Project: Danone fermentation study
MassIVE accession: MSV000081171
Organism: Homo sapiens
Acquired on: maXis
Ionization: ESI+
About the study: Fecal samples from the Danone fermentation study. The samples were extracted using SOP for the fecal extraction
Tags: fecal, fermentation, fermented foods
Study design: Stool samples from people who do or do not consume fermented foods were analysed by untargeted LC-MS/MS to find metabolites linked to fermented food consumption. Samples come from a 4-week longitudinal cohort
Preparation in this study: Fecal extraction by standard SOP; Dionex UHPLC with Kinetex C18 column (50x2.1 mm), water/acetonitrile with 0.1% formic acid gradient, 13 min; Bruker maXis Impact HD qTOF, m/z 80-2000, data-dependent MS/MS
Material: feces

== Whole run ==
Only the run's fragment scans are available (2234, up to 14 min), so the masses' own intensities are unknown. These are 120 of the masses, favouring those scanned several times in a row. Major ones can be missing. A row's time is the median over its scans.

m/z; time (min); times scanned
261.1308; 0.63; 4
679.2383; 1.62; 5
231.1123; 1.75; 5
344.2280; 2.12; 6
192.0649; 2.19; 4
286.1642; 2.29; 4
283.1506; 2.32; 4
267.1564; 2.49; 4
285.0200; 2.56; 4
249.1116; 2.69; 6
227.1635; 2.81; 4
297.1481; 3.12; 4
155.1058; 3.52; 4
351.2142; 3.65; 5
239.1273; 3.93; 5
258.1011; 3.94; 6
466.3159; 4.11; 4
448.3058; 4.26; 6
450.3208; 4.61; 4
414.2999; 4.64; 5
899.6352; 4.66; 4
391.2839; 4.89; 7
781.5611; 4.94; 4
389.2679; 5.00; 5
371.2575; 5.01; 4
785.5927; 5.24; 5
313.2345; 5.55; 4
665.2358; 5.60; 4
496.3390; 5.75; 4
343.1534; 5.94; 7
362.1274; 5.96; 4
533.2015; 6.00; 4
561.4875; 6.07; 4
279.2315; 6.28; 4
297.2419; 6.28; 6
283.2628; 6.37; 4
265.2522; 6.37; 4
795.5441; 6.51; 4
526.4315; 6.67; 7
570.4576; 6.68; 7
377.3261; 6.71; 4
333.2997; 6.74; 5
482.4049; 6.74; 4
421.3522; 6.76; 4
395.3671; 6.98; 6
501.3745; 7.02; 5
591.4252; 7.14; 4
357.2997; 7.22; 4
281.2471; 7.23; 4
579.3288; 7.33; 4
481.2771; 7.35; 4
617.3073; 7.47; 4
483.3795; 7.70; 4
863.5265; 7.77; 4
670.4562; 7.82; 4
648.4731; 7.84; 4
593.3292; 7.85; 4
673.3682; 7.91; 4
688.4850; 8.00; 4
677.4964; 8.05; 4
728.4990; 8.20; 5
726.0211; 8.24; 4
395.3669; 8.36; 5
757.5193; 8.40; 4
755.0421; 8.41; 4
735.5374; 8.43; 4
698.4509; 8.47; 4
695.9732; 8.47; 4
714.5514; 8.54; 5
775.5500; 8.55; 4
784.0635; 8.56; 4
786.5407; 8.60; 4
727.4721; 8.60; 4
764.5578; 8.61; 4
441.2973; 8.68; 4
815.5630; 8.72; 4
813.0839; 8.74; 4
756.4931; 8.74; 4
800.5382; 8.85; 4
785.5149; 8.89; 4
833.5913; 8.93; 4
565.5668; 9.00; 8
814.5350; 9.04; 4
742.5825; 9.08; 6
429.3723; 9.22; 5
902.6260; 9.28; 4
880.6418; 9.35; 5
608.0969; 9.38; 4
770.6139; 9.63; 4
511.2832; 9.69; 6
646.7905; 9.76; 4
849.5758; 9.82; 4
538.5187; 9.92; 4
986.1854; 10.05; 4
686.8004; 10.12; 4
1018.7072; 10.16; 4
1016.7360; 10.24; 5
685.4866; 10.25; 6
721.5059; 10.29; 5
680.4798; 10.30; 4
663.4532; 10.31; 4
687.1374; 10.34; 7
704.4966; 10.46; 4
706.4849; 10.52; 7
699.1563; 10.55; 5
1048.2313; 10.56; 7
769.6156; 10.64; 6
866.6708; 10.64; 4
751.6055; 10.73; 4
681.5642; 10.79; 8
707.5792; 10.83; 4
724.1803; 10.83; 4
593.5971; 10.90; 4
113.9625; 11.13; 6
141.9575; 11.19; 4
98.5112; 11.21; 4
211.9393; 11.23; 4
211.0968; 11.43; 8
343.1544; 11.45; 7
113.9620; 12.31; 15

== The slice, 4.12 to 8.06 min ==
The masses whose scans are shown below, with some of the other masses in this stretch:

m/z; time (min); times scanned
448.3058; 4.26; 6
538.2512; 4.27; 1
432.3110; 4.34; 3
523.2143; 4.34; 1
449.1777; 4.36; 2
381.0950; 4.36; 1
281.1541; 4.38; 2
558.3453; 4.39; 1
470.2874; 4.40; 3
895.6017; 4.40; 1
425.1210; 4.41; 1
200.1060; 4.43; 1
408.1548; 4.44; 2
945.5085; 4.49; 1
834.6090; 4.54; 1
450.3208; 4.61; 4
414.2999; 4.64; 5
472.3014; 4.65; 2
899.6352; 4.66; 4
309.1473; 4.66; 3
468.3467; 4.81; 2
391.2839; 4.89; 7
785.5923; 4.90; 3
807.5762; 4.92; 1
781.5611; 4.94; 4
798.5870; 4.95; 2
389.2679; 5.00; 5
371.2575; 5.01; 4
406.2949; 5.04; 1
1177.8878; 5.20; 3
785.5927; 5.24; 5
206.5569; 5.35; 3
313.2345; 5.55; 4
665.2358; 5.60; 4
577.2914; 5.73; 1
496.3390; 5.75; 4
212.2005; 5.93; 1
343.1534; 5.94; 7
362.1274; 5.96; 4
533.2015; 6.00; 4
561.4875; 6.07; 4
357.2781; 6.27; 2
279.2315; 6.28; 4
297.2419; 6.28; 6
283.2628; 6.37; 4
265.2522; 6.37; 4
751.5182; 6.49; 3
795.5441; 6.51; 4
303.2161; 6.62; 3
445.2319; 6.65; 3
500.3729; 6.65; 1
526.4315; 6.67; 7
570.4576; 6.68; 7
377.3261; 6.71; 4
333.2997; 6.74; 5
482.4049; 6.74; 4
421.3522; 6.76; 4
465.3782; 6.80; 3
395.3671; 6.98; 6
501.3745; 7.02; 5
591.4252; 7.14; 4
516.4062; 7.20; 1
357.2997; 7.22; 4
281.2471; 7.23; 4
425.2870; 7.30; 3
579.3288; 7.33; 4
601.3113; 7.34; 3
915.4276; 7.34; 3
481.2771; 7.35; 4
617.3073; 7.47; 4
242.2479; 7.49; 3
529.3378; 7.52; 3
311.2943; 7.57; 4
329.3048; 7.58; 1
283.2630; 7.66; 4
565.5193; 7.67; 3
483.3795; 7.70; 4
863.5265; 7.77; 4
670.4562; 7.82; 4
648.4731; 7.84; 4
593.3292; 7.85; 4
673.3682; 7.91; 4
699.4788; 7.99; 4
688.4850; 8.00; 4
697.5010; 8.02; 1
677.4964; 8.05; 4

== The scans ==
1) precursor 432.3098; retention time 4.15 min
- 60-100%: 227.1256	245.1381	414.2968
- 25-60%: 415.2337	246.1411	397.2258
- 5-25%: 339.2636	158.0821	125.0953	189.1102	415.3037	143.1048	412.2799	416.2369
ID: The ion is C26H42NO4+. Some main peaks are unassigned, so the spectrum may be mixed.

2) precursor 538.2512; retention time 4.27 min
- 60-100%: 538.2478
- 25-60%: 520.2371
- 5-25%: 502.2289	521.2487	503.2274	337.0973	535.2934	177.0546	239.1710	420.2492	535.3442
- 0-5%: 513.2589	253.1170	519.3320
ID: Candidate ion formulas, none certain: C27H37N3NaO7+, score 0.50. The first would be C27H37N3O7 as [M+Na]+. Precursor loses H2O to 520.2371, 2 H2O to 502.2289.

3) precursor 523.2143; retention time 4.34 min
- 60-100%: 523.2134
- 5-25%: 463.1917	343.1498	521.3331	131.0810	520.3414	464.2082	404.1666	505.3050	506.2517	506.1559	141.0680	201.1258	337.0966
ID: Ion formula probably C24H36NaO11+. A better scan would help confirm this.

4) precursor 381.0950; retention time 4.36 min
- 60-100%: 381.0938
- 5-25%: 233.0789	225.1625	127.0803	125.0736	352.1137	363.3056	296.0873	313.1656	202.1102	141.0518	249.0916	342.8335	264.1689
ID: Ion formula probably C19H18NaO7+. A better scan would help confirm this.

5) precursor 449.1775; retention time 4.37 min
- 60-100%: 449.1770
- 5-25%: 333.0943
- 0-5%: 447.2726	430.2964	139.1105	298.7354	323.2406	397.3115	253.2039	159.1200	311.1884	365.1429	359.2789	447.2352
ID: Ion formula probably C21H30NaO9+.

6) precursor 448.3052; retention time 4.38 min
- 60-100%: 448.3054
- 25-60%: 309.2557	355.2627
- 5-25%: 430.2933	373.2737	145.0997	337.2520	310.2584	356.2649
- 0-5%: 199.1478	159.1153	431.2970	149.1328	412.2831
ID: Ion C26H42NO5+, likely [M+H]+ of C26H41NO5; structure open. Likely class: Steroids and steroid derivatives.
Candidates for C26H41NO5 [M+H]+, with the chance of each: CC(CCC(=O)NCC(=O)O)C1CCC2C3CCC4CC(O)CCC4(C)C3CC(=O)C12C (in silico) 0.15 | 7-oxo-glycolithocholate, CC(CCC(=O)NCC(=O)O)C1CCC2C3C(=O)CC4CC(O)CCC4(C)C3CCC12C 0.03 | other 0.82

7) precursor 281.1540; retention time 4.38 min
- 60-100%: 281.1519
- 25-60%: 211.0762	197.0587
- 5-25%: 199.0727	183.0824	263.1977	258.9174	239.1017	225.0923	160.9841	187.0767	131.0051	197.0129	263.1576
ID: Ion formula probably C19H21O2+.

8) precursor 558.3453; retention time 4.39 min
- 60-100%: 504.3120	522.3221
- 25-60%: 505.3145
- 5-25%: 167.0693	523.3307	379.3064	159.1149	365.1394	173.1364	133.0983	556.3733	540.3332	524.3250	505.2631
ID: Assigned ions: 522.3221 C29H48NO5S+, 504.3120 C29H46NO4S+, 167.0693 C9H11O3+. The ion is C29H52NO7S+.
Candidates for C29H51NO7S [M+H]+, with the chance of each: CC(CCCC(C)C1CCC2C3C(O)CC4CC(O)CCC4(C)C3CC(O)C12C)C(=O)NCCS(=O)(=O)O 0.15 | CC(CCCC(C)C1CCC2C3C(O)CC4CC(O)CC(O)C4(C)C3CCC12C)C(=O)NCCS(=O)(=O)O 0.04 | CC(C)C(CS(=O)(=O)O)NC(=O)CCC(C)C1CCC2C3C(O)CC4CC(O)CCC4(C)C3CC(O)C12C 0.04 | other 0.77

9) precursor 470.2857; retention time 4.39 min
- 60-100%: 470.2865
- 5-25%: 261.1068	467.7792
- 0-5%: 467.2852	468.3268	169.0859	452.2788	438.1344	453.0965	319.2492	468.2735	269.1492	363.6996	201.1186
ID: The ion is C26H41NNaO5+. This ion alone may not settle the call.

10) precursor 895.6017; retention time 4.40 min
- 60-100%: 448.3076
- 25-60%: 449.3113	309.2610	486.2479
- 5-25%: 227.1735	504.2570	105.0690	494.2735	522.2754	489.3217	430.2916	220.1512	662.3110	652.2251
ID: Ion formula probably C52H83N2O10+.

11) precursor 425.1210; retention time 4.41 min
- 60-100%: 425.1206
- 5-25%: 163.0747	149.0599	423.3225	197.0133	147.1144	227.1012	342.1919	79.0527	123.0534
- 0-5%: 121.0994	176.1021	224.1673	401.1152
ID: Ion formula probably C21H22NaO8+. A better scan would help confirm this.

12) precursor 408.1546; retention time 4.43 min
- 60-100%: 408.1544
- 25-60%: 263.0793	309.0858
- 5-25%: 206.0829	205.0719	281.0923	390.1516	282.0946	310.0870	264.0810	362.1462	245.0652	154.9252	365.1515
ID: Ion formula probably C22H22N3O5+.
Candidates for C22H21N3O5 [M+H]+, with the chance of each: COC(=O)CNC(=O)CCCN1C(=O)c2ccccc2N2C(=O)c3ccccc3C12 0.12 | COCCN(C)C(=O)c1ccc2onc(-c3coc(-c4cccc(OC)c4)n3)c2c1 0.03 | other 0.85

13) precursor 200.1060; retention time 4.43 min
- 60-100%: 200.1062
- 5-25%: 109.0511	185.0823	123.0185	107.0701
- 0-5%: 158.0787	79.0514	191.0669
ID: Ion C13H14NO+, likely [M+H]+ of C13H13NO; structure open.
Candidates for C13H13NO [M+H]+, with the chance of each: 3-(4-methylanilino)phenol, Cc1ccc(Nc2cccc(O)c2)cc1 0.13 | other 0.87

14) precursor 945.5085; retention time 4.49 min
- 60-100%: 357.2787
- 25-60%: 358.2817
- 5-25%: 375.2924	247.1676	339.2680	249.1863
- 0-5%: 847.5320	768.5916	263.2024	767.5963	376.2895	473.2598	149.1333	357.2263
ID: The ion is C48H81O14S2+.
Candidates for C24H40O7S [2M+H]+, with the chance of each: Ursodeoxycholic acid 3-sulfate, CC(CCC(=O)O)C1CCC2C3C(O)CC4CC(OS(=O)(=O)O)CCC4(C)C3CCC12C 0.13 | CC(CCC(=O)O)C1CCC2C3CCC4CC(OS(=O)(=O)O)CCC4(C)C3CC(O)C12C 0.12 | deoxycholic acid 12-sulfate, CC(CCC(=O)O)C1CCC2C3CCC4CC(O)CCC4(C)C3CC(OS(=O)(=O)O)C12C 0.06 | Chenodeoxycholic acid sulfate, CC(CCC(=O)O)C1CCC2C3C(OS(=O)(=O)O)CC4CC(O)CCC4(C)C3CCC12C 0.04 | other 0.65

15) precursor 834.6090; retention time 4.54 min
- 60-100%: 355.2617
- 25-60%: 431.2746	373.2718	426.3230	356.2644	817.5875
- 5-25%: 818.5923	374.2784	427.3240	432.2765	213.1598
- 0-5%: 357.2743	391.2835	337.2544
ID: The ion is C48H84NO10+.

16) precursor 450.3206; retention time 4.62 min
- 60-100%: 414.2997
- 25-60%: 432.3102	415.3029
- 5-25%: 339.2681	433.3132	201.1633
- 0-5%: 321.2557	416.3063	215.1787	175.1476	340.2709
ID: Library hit: Glycoursodeoxycholic acid; C26H43NO5; [M+H]+; CC(CCC(=O)NCC(=O)O)C1CCC2C3C(O)CC4CC(O)CCC4(C)C3CCC12C.

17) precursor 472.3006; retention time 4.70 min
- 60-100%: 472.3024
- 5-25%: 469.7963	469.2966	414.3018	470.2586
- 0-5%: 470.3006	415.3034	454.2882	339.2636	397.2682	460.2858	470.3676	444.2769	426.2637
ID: Elutes with scan 16, and together they fit one molecule, C26H43NO5, as [M+H]+ there and [M+Na]+ here. The ion is then C26H43NNaO5+.

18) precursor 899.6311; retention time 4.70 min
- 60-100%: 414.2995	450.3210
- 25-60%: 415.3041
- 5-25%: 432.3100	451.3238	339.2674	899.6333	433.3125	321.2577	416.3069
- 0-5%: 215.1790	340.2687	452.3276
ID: Appears at about the same time as scan 16, and the two masses fit one molecule, C26H43NO5, as [M+H]+ there and [2M+H]+ here. That would make the ion C52H87N2O10+.

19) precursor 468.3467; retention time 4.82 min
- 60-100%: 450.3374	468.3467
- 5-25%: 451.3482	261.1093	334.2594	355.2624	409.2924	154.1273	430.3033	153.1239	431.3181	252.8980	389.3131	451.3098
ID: Ion formula probably C30H46NO3+.

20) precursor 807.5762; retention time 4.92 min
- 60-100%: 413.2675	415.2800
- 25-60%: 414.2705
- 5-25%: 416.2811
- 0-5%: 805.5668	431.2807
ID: Assigned ions: 415.2800 C24H40NaO4+, 413.2675 C26H37O4+. The ion is C48H80NaO8+.

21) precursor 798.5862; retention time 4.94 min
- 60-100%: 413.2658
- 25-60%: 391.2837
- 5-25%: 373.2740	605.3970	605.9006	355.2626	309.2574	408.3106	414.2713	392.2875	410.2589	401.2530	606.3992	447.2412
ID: Ion formula probably C48H80NO8+. This ion alone may not settle the call.

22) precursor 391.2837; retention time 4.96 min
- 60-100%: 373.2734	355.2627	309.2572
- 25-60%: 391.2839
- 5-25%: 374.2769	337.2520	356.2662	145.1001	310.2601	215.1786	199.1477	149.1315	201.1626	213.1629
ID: Losses: H2O (water) to 373.2734, H4O2 (two waters) to 355.2627. Neutral formula C24H38O4 ([M+H]+); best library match 12-Ketolithocholic acid, SMILES CC(CCC(=O)O)C1CCC2C3CCC4CC(O)CCC4(C)C3CC(=O)C12C.

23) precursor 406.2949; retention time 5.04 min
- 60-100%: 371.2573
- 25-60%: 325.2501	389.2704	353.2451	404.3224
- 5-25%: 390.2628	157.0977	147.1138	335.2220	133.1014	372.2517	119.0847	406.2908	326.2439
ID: Peaks explained: 390.2628 C23H36NO4+, 372.2517 C23H34NO3+, 371.2573 C24H35O3+, 353.2451 C24H33O2+, 325.2501 C23H33O+, 133.1014 C10H13+. The ion is C24H40NO4+. Likely class: Steroids and steroid derivatives.
Candidates for C24H36O4 [M+NH4]+, with the chance of each: 3,12-Diketocholanic acid, CC(CCC(=O)O)C1CCC2C3CCC4CC(=O)CCC4(C)C3CC(=O)C12C 0.25 | 3,7-Diketocholanic acid, CC(CCC(=O)O)C1CCC2C3C(=O)CC4CC(=O)CCC4(C)C3CCC12C 0.05 | other 0.70

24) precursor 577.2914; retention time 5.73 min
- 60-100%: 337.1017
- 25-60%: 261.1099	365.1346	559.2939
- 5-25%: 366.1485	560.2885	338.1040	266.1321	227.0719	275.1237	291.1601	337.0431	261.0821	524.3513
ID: Candidate ion formulas, none certain: C28H46N2NaO7S+, score 0.12.

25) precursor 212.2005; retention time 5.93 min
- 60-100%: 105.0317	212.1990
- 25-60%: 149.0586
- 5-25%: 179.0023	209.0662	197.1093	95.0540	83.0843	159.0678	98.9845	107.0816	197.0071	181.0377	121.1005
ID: Ion formula probably C13H26NO+. A better scan would help confirm this. Some main peaks are unassigned, so the spectrum may be mixed.

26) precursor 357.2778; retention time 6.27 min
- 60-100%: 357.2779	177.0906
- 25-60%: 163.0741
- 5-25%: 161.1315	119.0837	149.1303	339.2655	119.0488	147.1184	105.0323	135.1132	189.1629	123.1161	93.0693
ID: The ion is C24H37O2+.

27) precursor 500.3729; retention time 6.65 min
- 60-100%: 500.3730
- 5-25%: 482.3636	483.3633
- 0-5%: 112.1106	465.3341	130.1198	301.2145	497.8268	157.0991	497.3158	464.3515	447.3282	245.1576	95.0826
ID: Peaks explained: 465.3341 C31H45O3+, 464.3515 C31H46NO2+, 301.2145 C20H29O2+, 112.1106 C7H14N+. Ion formula probably C31H50NO4+.

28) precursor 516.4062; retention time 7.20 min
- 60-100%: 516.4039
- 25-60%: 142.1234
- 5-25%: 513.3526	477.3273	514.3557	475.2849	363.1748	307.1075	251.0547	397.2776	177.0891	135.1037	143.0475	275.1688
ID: Ion formula probably C32H54NO4+. A better scan would help confirm this.

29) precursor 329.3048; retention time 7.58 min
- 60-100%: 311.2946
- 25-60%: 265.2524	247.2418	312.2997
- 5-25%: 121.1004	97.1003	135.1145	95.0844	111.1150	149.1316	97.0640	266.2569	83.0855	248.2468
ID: Ion C20H41O3+, likely [M+H]+ of C20H40O3; structure open. Likely class: Fatty Acyls.
Candidates for C20H40O3 [M+H]+, with the chance of each: ethyl 12-hydroxyoctadecanoate, CCCCCCC(O)CCCCCCCCCCC(=O)OCC 0.09 | ethyl 10-hydroxyoctadecanoate, CCCCCCCCC(O)CCCCCCCCC(=O)OCC 0.07 | ethyl 9-hydroxyoctadecanoate, CCCCCCCCCC(O)CCCCCCCC(=O)OCC 0.06 | other 0.78

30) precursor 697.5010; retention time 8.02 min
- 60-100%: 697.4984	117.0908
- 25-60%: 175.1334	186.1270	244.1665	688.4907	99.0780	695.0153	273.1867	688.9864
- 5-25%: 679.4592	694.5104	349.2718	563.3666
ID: Small ions: 117.0908 C6H13O2+.

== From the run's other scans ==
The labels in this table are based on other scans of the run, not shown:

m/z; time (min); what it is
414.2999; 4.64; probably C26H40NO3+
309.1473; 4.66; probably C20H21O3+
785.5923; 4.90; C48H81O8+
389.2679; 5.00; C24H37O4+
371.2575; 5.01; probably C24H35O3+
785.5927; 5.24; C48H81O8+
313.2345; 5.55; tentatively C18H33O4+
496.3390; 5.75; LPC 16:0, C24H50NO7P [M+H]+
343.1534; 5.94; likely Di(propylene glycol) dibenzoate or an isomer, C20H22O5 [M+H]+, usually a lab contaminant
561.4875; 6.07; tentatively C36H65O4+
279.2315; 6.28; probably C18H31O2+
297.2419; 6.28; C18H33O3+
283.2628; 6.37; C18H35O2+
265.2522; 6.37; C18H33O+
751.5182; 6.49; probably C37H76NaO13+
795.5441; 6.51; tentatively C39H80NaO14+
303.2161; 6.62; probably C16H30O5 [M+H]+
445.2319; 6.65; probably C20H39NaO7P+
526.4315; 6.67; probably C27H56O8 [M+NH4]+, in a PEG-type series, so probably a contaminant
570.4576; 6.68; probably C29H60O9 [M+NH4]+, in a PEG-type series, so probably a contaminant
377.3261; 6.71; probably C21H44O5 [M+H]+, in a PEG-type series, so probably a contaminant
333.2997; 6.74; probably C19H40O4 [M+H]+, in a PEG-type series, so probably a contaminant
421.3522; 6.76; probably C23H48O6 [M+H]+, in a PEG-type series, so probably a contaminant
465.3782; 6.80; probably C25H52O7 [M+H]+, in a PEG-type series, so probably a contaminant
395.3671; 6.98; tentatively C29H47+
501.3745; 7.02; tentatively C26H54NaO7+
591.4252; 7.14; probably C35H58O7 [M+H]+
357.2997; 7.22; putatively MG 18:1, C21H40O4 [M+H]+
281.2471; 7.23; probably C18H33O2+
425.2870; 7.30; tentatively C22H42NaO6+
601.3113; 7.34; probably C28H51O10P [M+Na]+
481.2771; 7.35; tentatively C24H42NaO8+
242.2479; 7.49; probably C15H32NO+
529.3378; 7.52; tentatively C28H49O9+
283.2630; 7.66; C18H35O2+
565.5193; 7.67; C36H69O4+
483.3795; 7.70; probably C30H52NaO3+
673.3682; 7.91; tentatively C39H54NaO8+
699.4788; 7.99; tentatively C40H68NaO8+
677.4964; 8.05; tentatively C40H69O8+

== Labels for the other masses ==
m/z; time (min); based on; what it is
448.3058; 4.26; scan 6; probably C26H41NO5 [M+H]+
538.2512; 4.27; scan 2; unknown
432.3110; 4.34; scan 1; probably C26H42NO4+ (the spectrum may be mixed)
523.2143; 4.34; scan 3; tentatively C24H36NaO11+
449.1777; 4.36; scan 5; tentatively C21H30NaO9+
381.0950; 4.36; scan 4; tentatively C19H18NaO7+
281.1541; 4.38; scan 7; tentatively C19H21O2+
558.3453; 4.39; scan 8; C29H52NO7S+
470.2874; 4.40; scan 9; probably C26H41NNaO5+
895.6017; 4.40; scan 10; tentatively C52H83N2O10+
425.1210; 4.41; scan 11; tentatively C21H22NaO8+
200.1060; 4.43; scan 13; probably C13H13NO [M+H]+
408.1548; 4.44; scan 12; tentatively C22H22N3O5+
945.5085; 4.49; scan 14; C48H81O14S2+
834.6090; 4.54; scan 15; probably C48H84NO10+
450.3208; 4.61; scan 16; putatively Glycoursodeoxycholic acid, C26H43NO5 [M+H]+
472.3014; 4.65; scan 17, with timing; probably [M+Na]+ of the molecule that gives 450.3208 (putatively Glycoursodeoxycholic acid)
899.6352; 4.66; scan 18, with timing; probably [2M+H]+ of the molecule that gives 450.3208 (putatively Glycoursodeoxycholic acid)
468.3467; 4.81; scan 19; tentatively C30H46NO3+
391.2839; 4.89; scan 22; putatively 12-Ketolithocholic acid, C24H38O4 [M+H]+
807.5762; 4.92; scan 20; C48H80NaO8+
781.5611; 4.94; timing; probably [2M+H]+ of the molecule that gives 391.2839 (putatively 12-Ketolithocholic acid)
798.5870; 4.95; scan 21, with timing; probably [2M+NH4]+ of the molecule that gives 391.2839 (putatively 12-Ketolithocholic acid)
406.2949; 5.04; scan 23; C24H40NO4+
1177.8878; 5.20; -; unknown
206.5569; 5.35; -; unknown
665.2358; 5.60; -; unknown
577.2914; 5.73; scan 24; unknown
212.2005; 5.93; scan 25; tentatively C13H26NO+ (the spectrum may be mixed)
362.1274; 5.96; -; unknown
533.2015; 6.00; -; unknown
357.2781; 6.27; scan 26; C24H37O2+
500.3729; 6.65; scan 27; tentatively C31H50NO4+
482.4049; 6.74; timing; probably [M+NH4]+ of the molecule that gives 465.3782 (C25H52O7), in a PEG-type series, so probably a contaminant
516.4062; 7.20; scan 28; tentatively C32H54NO4+
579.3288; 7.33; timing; probably [M+H]+ of the molecule that gives 601.3113 (C28H51O10P)
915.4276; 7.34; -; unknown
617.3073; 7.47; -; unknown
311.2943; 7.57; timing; probably [M+H-H2O]+ of the molecule that gives 329.3048 (C20H40O3)
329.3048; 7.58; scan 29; probably C20H40O3 [M+H]+
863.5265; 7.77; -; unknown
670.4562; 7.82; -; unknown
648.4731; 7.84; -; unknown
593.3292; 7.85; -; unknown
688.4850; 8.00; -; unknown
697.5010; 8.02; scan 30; unknown

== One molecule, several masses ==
- At 4.61 min, 3 masses probably come from one molecule, putatively Glycoursodeoxycholic acid (C26H43NO5): 450.3208 [M+H]+, 472.3014 [M+Na]+ and 899.6352 [2M+H]+.
- At 4.89 min, 3 masses probably come from one molecule, putatively 12-Ketolithocholic acid (C24H38O4): 391.2839 [M+H]+, 781.5611 [2M+H]+ and 798.5870 [2M+NH4]+.
- At 6.80 min, 2 masses probably come from one molecule, C25H52O7, in a PEG-type series, so probably a contaminant: 465.3782 [M+H]+ and 482.4049 [M+NH4]+.
- At 7.34 min, 2 masses probably come from one molecule, C28H51O10P: 601.3113 [M+Na]+ and 579.3288 [M+H]+.
- At 7.58 min, 2 masses probably come from one molecule, C20H40O3: 329.3048 [M+H]+ and 311.2943 [M+H-H2O]+.